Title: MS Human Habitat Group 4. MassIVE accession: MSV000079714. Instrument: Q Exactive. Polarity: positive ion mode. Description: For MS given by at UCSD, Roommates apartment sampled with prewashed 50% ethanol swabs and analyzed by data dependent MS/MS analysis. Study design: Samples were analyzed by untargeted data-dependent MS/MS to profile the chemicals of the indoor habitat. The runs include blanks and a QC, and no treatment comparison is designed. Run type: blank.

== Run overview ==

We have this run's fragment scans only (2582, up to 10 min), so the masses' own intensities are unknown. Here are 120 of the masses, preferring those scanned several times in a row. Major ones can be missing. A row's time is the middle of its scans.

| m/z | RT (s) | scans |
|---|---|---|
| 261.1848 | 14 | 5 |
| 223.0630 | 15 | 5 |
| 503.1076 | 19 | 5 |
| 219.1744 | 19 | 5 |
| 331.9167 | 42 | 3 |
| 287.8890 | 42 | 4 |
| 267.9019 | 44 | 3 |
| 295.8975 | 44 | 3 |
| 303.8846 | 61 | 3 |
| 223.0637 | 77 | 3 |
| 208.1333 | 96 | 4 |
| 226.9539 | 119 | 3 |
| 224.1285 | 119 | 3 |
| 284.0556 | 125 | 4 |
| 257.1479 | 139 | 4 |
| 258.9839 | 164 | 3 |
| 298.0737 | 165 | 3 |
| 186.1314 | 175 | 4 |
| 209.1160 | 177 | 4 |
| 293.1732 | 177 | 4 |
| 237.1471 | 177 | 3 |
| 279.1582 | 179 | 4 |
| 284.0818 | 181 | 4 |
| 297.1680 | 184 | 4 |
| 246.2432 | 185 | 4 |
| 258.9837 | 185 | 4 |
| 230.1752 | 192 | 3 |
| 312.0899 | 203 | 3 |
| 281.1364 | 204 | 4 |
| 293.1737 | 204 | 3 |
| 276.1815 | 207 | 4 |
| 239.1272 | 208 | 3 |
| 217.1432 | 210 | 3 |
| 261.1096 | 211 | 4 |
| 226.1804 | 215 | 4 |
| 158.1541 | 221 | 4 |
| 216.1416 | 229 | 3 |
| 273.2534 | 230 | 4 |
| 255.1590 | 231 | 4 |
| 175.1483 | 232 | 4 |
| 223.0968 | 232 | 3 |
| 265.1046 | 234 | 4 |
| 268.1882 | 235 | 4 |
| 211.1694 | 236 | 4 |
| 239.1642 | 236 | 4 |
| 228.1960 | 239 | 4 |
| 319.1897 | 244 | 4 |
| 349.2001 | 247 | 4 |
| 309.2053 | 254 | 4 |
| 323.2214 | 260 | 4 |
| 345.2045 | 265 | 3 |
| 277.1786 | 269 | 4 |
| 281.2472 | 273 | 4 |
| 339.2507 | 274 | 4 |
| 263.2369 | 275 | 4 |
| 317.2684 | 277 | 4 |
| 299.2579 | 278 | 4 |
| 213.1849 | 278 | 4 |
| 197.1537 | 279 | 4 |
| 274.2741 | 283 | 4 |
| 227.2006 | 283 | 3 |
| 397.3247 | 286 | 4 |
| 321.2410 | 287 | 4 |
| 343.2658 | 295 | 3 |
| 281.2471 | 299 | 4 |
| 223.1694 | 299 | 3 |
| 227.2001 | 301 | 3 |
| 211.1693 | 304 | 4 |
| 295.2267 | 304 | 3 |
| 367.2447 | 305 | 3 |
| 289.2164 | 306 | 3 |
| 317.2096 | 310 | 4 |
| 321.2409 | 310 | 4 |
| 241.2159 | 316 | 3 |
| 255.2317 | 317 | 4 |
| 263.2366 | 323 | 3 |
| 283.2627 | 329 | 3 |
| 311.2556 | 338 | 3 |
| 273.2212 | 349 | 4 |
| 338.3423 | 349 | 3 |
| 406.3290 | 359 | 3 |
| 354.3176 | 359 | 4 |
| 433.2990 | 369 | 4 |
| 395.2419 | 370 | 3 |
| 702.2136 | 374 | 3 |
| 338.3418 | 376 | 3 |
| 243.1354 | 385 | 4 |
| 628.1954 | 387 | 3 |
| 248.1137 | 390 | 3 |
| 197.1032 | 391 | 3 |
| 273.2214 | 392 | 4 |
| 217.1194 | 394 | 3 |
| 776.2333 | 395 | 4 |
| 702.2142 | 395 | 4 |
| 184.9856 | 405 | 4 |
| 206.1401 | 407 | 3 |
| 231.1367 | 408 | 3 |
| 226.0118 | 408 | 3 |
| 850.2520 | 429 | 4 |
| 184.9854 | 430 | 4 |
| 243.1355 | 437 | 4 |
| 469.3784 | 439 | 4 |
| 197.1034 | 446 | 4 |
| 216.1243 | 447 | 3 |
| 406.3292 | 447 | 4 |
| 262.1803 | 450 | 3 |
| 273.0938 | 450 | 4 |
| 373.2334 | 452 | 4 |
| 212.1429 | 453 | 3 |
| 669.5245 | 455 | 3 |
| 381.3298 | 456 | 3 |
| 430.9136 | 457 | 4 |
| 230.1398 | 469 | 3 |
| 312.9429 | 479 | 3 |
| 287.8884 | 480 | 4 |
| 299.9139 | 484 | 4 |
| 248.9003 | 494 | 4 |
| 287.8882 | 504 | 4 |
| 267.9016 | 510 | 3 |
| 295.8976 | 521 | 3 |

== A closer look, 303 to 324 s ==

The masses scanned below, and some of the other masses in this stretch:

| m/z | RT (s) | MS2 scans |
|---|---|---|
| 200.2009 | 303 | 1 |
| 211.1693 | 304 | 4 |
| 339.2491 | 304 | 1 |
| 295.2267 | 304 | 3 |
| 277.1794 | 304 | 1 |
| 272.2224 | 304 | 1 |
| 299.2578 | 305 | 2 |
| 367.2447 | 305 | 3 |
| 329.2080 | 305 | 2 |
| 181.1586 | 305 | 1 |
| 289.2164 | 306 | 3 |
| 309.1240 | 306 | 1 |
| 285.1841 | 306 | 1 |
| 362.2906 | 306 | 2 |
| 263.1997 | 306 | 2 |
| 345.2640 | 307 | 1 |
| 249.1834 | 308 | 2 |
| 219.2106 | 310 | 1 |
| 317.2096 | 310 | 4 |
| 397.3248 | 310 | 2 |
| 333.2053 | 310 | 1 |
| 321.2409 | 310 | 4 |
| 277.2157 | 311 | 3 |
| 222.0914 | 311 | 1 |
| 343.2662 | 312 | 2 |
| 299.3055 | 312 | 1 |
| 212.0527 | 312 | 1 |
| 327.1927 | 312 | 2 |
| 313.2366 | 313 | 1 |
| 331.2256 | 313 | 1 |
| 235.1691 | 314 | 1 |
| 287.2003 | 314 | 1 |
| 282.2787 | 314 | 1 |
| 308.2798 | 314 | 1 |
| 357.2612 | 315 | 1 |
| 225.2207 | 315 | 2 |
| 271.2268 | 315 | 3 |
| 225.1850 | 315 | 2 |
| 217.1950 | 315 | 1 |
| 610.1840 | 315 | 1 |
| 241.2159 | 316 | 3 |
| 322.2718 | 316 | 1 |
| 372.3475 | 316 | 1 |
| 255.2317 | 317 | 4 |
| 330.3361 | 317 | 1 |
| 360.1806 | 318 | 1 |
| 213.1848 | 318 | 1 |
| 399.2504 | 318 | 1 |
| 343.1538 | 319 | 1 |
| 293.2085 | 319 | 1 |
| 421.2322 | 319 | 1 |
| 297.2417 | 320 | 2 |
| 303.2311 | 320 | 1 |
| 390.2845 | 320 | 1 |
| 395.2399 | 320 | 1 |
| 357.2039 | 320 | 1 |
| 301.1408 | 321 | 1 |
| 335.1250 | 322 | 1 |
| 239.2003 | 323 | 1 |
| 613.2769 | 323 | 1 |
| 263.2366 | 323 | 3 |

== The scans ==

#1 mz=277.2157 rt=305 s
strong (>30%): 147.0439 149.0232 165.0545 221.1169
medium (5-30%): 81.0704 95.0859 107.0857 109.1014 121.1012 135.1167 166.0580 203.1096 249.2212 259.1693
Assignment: Mass differences fit CO to 249.2212. Low-mass fragments fit 135.1167 C10H15+, 121.1012 C9H13+, 109.1014 C8H13+, 107.0857 C8H11+, 95.0859 C7H11+, 81.0704 C6H9+.

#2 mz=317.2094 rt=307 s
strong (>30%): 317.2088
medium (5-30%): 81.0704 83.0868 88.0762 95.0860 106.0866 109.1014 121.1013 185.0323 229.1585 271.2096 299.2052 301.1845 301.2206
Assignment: Low-mass fragments fit 121.1013 C9H13+, 109.1014 C8H13+, 106.0866 C4H12NO2+, 95.0860 C7H11+, 88.0762 C4H10NO+, 81.0704 C6H9+.

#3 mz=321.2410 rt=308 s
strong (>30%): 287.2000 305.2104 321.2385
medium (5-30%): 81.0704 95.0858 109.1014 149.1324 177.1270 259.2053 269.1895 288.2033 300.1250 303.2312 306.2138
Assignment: Tentative formulas, best first: C20H33O3+, score 0.88. If C20H33O3+: fragments: 305.2104 C19H29O3+, 303.2312 C20H31O2+, 287.2000 C19H27O2+, 269.1895 C19H25O+, 259.2053 C18H27O+, 177.1270 C12H17O+, 149.1324 C11H17+, 109.1014 C8H13+, 95.0858 C7H11+, 81.0704 C6H9+.

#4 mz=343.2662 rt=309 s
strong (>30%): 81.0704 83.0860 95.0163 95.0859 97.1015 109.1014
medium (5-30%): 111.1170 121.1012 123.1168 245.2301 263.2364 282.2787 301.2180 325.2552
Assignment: Best ion formula, uncertain: C20H39O2S+.
Annotated peaks: 325.2552 C20H37OS+; 263.2364 C18H31O+; 245.2301 C15H33S+; 123.1168 C9H15+; 121.1012 C9H13+; 111.1170 C8H15+; 109.1014 C8H13+; 97.1015 C7H13+; 95.0859 C7H11+; 95.0163 C2H7O2S+; 83.0860 C6H11+; 81.0704 C6H9+

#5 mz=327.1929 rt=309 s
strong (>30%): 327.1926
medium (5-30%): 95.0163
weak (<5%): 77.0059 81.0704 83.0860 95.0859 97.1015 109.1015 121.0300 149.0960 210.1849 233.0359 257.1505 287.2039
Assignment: Ion formula C19H28NaO3+; adduct and structure open. Another ion of the same compound would help confirm this.

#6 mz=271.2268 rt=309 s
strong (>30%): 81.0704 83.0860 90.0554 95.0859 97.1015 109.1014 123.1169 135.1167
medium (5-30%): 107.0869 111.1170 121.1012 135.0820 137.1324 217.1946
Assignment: Likely formula C16H30O3 ([M+H]+, ion C16H31O3+).
Annotated peaks: 217.1946 C16H25+; 137.1324 C10H17+; 135.1167 C10H15+; 123.1169 C9H15+; 121.1012 C9H13+; 111.1170 C8H15+; 109.1014 C8H13+; 97.1015 C7H13+; 95.0859 C7H11+; 83.0860 C6H11+; 81.0704 C6H9+

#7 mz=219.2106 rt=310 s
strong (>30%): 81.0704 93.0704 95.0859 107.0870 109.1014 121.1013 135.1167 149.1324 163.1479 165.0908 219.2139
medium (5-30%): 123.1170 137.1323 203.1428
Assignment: Ion formula C16H27+; adduct and structure open.
Annotated peaks: 163.1479 C12H19+; 149.1324 C11H17+; 137.1323 C10H17+; 135.1167 C10H15+; 123.1170 C9H15+; 121.1013 C9H13+; 109.1014 C8H13+; 95.0859 C7H11+; 93.0704 C7H9+; 81.0704 C6H9+

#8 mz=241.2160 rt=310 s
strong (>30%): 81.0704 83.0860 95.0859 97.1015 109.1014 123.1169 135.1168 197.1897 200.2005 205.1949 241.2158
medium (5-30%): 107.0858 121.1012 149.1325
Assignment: Likely formula C15H28O2 ([M+H]+, ion C15H29O2+).
Annotated peaks: 241.2158 C15H29O2+ precursor; 205.1949 C15H25+; 197.1897 C13H25O+; 123.1169 C9H15+; 121.1012 C9H13+; 109.1014 C8H13+; 107.0858 C8H11+; 97.1015 C7H13+; 95.0859 C7H11+; 83.0860 C6H11+; 81.0704 C6H9+

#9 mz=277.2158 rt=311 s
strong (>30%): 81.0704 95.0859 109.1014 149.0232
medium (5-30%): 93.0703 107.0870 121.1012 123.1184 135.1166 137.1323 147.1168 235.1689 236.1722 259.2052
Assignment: Mass differences fit H2O to 259.2052, C3H6 to 235.1689. Low-mass fragments fit 147.1168 C11H15+, 137.1323 C10H17+, 135.1166 C10H15+, 121.1012 C9H13+, 109.1014 C8H13+, 95.0859 C7H11+, 93.0703 C7H9+, 81.0704 C6H9+.

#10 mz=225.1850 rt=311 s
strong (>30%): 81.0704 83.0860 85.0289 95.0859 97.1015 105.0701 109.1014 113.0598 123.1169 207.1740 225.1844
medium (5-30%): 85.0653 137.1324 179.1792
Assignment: Ion formula C14H25O2+; adduct and structure open.
Annotated peaks: 225.1844 C14H25O2+ precursor; 207.1740 C14H23O+; 179.1792 C13H23+; 137.1324 C10H17+; 123.1169 C9H15+; 113.0598 C6H9O2+; 109.1014 C8H13+; 105.0701 C8H9+; 97.1015 C7H13+; 95.0859 C7H11+; 85.0653 C5H9O+; 85.0289 C4H5O2+; 83.0860 C6H11+; 81.0704 C6H9+

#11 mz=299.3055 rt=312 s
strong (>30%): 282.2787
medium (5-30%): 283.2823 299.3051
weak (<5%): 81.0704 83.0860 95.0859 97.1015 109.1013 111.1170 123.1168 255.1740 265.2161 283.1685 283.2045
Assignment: Likely formula C18H38N2O ([M+H]+, ion C18H39N2O+).
Annotated peaks: 299.3051 C18H39N2O+ precursor; 282.2787 C18H36NO+; 95.0859 C7H11+

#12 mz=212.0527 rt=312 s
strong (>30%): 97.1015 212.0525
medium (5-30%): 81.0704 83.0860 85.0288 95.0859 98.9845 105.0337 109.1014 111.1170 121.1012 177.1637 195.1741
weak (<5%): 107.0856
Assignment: Low-mass fragments fit 85.0288 C4H5O2+.

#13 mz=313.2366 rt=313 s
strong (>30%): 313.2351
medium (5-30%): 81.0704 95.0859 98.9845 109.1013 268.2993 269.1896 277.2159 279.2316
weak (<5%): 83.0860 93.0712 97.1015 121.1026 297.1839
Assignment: Mass differences fit 2 H2O to 277.2159. Low-mass fragments fit 109.1013 C8H13+, 97.1015 C7H13+, 95.0859 C7H11+, 83.0860 C6H11+, 81.0704 C6H9+.

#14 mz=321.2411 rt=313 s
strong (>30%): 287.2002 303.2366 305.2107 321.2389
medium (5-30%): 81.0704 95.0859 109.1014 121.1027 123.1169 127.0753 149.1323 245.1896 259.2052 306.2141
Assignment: Low-mass fragments fit 149.1323 C11H17+, 123.1169 C9H15+, 109.1014 C8H13+, 95.0859 C7H11+, 81.0704 C6H9+.

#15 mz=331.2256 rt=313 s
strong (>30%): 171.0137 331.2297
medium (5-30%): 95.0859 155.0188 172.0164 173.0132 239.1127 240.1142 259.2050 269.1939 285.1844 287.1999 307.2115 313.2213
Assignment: Mass differences fit C2H6O to 285.1844. Low-mass fragments fit 95.0859 C7H11+.

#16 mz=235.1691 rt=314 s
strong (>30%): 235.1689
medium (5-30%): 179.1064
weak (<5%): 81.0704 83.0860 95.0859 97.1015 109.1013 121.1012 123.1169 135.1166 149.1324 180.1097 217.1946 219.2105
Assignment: Likely formula C15H22O2 ([M+H]+, ion C15H23O2+).
Annotated peaks: 235.1689 C15H23O2+ precursor; 179.1064 C11H15O2+; 149.1324 C11H17+; 135.1166 C10H15+; 123.1169 C9H15+; 121.1012 C9H13+; 109.1013 C8H13+; 97.1015 C7H13+; 95.0859 C7H11+; 83.0860 C6H11+; 81.0704 C6H9+
Structure candidates for C15H22O2 [M+H]+, most likely first: 3,5-Ditert-butyl-4-hydroxybenzaldehyde, CC(C)(C)c1cc(C=O)cc(C(C)(C)C)c1O, p=23%; 3,5-Di-tert-butylsalicylaldehyde, CC(C)(C)c1cc(C=O)c(O)c(C(C)(C)C)c1, p=9%; not listed, p=68%

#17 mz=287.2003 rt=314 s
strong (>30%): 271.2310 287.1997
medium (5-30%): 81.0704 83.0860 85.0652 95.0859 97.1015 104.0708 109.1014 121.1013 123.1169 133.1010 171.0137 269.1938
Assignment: Ion formula C19H27O2+; adduct and structure open. Another ion of the same compound would help confirm this.
Annotated peaks: 287.1997 C19H27O2+ precursor; 133.1010 C10H13+; 123.1169 C9H15+; 121.1013 C9H13+; 109.1014 C8H13+; 97.1015 C7H13+; 95.0859 C7H11+; 85.0652 C5H9O+; 83.0860 C6H11+; 81.0704 C6H9+

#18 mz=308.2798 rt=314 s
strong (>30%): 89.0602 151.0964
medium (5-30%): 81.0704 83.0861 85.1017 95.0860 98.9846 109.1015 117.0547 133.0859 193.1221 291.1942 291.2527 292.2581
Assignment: [M+NH4]+ of C16H34O4; a weak lead is 2-[2-(2-decoxyethoxy)ethoxy]ethanol, CCCCCCCCCCOCCOCCOCCO or something close to it. Class: Organooxygen compounds.
Annotated peaks: 291.2527 C16H35O4+; 151.0964 C6H15O4+; 117.0547 C5H9O3+; 109.1015 C8H13+; 95.0860 C7H11+; 85.1017 C6H13+; 83.0861 C6H11+; 81.0704 C6H9+

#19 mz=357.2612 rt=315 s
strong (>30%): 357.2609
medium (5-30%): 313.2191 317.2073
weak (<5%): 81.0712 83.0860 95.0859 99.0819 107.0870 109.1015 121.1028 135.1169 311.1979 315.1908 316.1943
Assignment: Best ion formula, uncertain: C18H38NaO5+.

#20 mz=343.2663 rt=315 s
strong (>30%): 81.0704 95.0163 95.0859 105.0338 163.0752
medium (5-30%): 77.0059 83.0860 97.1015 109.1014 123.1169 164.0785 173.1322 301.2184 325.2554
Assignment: Low-mass fragments fit 123.1169 C9H15+, 109.1014 C8H13+, 97.1015 C7H13+, 95.0859 C7H11+, 83.0860 C6H11+, 81.0704 C6H9+. Tentative formulas, best first: C20H39O2S+, score 0.35.

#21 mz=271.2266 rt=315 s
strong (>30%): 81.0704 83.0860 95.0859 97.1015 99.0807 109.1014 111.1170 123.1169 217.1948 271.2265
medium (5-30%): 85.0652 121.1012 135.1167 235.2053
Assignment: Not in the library, but it fragments like 12-Hydroxy lauric acid (O=C(O)CCCCCCCCCCCO) offset by +54.0470 = +C4H6. (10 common, 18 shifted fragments) Ion C16H31O3+, neutral C16H30O3. The formula is firmer than the structure.
Annotated peaks: 271.2265 C16H31O3+ precursor; 235.2053 C16H27O+; 217.1948 C16H25+; 135.1167 C10H15+; 123.1169 C9H15+; 121.1012 C9H13+; 111.1170 C8H15+; 109.1014 C8H13+; 99.0807 C6H11O+; 97.1015 C7H13+; 95.0859 C7H11+; 85.0652 C5H9O+; 83.0860 C6H11+; 81.0704 C6H9+

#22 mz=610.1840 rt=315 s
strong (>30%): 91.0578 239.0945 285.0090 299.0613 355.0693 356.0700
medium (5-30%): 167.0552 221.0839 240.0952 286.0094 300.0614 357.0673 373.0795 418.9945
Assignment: Likely siloxane background ion.

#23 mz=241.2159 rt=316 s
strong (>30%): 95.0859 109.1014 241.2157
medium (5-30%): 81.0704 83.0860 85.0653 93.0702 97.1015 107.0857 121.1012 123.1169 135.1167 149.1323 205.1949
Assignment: Ion formula C15H29O2+; adduct and structure open.
Annotated peaks: 241.2157 C15H29O2+ precursor; 205.1949 C15H25+; 123.1169 C9H15+; 121.1012 C9H13+; 109.1014 C8H13+; 107.0857 C8H11+; 97.1015 C7H13+; 95.0859 C7H11+; 93.0702 C7H9+; 85.0653 C5H9O+; 83.0860 C6H11+; 81.0704 C6H9+

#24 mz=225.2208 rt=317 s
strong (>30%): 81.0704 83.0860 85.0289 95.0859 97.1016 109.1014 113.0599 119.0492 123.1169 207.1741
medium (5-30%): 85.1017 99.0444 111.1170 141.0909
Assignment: Likely formula C15H28O ([M+H]+, ion C15H29O+).
Annotated peaks: 123.1169 C9H15+; 111.1170 C8H15+; 109.1014 C8H13+; 97.1016 C7H13+; 95.0859 C7H11+; 85.1017 C6H13+; 83.0860 C6H11+; 81.0704 C6H9+
Structure candidates for C15H28O [M+H]+, most likely first: Cyclopentadecanone, O=C1CCCCCCCCCCCCCC1, p=8%; Pentadec-8-en-2-one, CCCCCCC=CCCCCCC(C)=O, p=3%; not listed, p=89%

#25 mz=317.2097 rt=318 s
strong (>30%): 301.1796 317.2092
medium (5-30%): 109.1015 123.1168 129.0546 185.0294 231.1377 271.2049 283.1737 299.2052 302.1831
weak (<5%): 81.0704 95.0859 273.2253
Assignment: Likely formula C18H30O3 ([M+Na]+, ion C18H30NaO3+).
Annotated peaks: 317.2092 C18H30NaO3+ precursor; 301.1796 C17H26NaO3+; 271.2049 C17H28NaO+; 129.0546 C6H9O3+; 123.1168 C9H15+; 109.1015 C8H13+; 95.0859 C7H11+

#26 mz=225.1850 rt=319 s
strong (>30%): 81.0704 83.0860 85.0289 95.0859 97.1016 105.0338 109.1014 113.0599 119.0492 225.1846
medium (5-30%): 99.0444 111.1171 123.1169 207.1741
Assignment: Best ion formula, uncertain: C14H25O2+.
Annotated peaks: 225.1846 C14H25O2+ precursor; 207.1741 C14H23O+; 123.1169 C9H15+; 113.0599 C6H9O2+; 111.1171 C8H15+; 109.1014 C8H13+; 99.0444 C5H7O2+; 97.1016 C7H13+; 95.0859 C7H11+; 85.0289 C4H5O2+; 83.0860 C6H11+; 81.0704 C6H9+

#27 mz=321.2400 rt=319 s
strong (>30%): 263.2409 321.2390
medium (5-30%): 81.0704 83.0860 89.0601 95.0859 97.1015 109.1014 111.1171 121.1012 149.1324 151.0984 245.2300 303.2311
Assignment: Mass differences fit H2O to 303.2311. Low-mass fragments fit 121.1012 C9H13+, 111.1171 C8H15+, 109.1014 C8H13+, 97.1015 C7H13+, 95.0859 C7H11+, 89.0601 C4H9O2+, 83.0860 C6H11+, 81.0704 C6H9+. Commonly read as 89.0601 (polyethylene glycol unit), though other structures fit.

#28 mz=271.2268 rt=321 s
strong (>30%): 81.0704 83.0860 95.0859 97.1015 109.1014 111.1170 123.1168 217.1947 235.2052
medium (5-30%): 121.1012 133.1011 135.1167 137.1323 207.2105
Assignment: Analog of 12-Hydroxy lauric acid (O=C(O)CCCCCCCCCCCO); mass difference +54.0470, +C4H6. 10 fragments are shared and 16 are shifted. Formula C16H30O3, [M+H]+. The scaffold is a hypothesis.
Annotated peaks: 235.2052 C16H27O+; 217.1947 C16H25+; 137.1323 C10H17+; 135.1167 C10H15+; 133.1011 C10H13+; 123.1168 C9H15+; 121.1012 C9H13+; 111.1170 C8H15+; 109.1014 C8H13+; 97.1015 C7H13+; 95.0859 C7H11+; 83.0860 C6H11+; 81.0704 C6H9+

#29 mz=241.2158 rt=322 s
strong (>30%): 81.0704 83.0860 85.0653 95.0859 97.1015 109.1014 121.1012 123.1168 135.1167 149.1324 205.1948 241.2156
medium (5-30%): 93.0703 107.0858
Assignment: Likely formula C15H28O2 ([M+H]+, ion C15H29O2+).
Annotated peaks: 241.2156 C15H29O2+ precursor; 205.1948 C15H25+; 123.1168 C9H15+; 121.1012 C9H13+; 109.1014 C8H13+; 107.0858 C8H11+; 97.1015 C7H13+; 95.0859 C7H11+; 93.0703 C7H9+; 85.0653 C5H9O+; 83.0860 C6H11+; 81.0704 C6H9+

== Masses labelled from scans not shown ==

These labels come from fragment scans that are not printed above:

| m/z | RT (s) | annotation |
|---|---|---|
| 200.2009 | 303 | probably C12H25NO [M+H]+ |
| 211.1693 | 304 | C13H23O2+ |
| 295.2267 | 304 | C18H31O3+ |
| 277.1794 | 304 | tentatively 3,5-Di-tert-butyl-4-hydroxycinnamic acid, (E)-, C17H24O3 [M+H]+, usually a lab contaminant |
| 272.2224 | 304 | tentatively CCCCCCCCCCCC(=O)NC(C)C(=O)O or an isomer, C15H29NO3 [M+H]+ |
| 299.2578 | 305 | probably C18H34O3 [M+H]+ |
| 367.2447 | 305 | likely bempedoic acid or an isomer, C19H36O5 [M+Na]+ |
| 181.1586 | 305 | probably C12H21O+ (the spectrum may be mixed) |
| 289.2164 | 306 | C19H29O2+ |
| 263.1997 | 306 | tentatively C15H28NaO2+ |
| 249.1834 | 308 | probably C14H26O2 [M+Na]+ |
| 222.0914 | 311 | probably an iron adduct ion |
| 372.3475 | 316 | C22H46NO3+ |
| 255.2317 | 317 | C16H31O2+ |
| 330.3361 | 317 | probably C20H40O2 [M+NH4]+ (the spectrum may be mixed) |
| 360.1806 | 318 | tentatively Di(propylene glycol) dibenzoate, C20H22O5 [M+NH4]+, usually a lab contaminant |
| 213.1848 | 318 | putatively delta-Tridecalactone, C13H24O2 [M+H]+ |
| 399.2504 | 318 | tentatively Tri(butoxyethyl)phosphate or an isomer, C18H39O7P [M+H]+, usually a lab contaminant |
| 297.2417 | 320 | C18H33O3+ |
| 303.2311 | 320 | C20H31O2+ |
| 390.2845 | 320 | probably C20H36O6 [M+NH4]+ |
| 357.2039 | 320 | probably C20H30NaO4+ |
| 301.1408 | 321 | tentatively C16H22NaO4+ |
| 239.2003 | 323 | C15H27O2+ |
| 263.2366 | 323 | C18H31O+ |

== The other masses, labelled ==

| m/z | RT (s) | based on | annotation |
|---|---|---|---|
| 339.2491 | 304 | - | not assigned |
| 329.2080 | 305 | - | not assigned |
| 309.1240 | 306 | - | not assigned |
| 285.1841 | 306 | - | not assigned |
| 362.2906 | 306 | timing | probably [M+NH4]+ of the molecule that gives 367.2447 (likely bempedoic acid or an isomer) |
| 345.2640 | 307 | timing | probably [M+H]+ of the molecule that gives 367.2447 (likely bempedoic acid or an isomer) |
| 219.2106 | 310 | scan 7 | C16H27+ |
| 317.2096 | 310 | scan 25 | probably C18H30O3 [M+Na]+ |
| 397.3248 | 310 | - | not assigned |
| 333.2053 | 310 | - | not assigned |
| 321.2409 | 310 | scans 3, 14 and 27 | not assigned |
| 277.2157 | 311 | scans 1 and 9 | not assigned |
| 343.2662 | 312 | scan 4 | tentatively C20H39O2S+ |
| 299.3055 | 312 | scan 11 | probably C18H38N2O [M+H]+ |
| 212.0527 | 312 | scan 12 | not assigned |
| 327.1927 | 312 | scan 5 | probably C19H28NaO3+ |
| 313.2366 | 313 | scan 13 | not assigned |
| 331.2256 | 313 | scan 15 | not assigned |
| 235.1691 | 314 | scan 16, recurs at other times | probably C15H22O2 [M+H]+ (perhaps background, or a peak's tail) |
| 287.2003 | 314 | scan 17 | probably C19H27O2+ |
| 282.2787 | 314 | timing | probably [M+H-NH3]+ of the molecule that gives 299.3055 (C18H38N2O) |
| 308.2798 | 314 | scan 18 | tentatively 2-[2-(2-decoxyethoxy)ethoxy]ethanol or an isomer, C16H34O4 [M+NH4]+, usually a lab contaminant |
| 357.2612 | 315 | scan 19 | tentatively C18H38NaO5+ |
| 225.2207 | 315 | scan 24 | probably C15H28O [M+H]+ |
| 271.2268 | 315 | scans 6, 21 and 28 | probably C16H30O3 [M+H]+ |
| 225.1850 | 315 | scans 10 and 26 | C14H25O2+ |
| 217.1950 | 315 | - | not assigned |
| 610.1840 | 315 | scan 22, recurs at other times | probably a siloxane background ion (perhaps background, or a peak's tail) |
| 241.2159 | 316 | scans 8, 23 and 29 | probably C15H28O2 [M+H]+ |
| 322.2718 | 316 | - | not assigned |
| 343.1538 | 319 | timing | probably [M+H]+ of the molecule that gives 360.1806 (tentatively Di(propylene glycol) dibenzoate), usually a lab contaminant |
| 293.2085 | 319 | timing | probably [M+Na]+ of the molecule that gives 271.2268 (C16H30O3) |
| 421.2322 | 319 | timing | probably [M+Na]+ of the molecule that gives 399.2504 (tentatively Tri(butoxyethyl)phosphate or an isomer), usually a lab contaminant |
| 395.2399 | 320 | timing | probably [M+Na]+ of the molecule that gives 390.2845 (C20H36O6) |
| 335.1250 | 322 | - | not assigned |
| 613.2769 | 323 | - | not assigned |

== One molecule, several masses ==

- At 305 s, 3 masses probably come from one molecule, likely bempedoic acid or an isomer (C19H36O5): 367.2447 [M+Na]+, 345.2640 [M+H]+ and 362.2906 [M+NH4]+.
- At 312 s, 2 masses probably come from one molecule, C18H38N2O: 299.3055 [M+H]+ and 282.2787 [M+H-NH3]+.
- At 315 s, 2 masses probably come from one molecule, C16H30O3: 271.2268 [M+H]+ and 293.2085 [M+Na]+.
- At 318 s, 2 masses probably come from one molecule, tentatively Di(propylene glycol) dibenzoate (C20H22O5), usually a lab contaminant: 360.1806 [M+NH4]+ and 343.1538 [M+H]+.
- At 318 s, 2 masses probably come from one molecule, tentatively Tri(butoxyethyl)phosphate or an isomer (C18H39O7P), usually a lab contaminant: 399.2504 [M+H]+ and 421.2322 [M+Na]+.
- At 320 s, 2 masses probably come from one molecule, C20H36O6: 390.2845 [M+NH4]+ and 395.2399 [M+Na]+.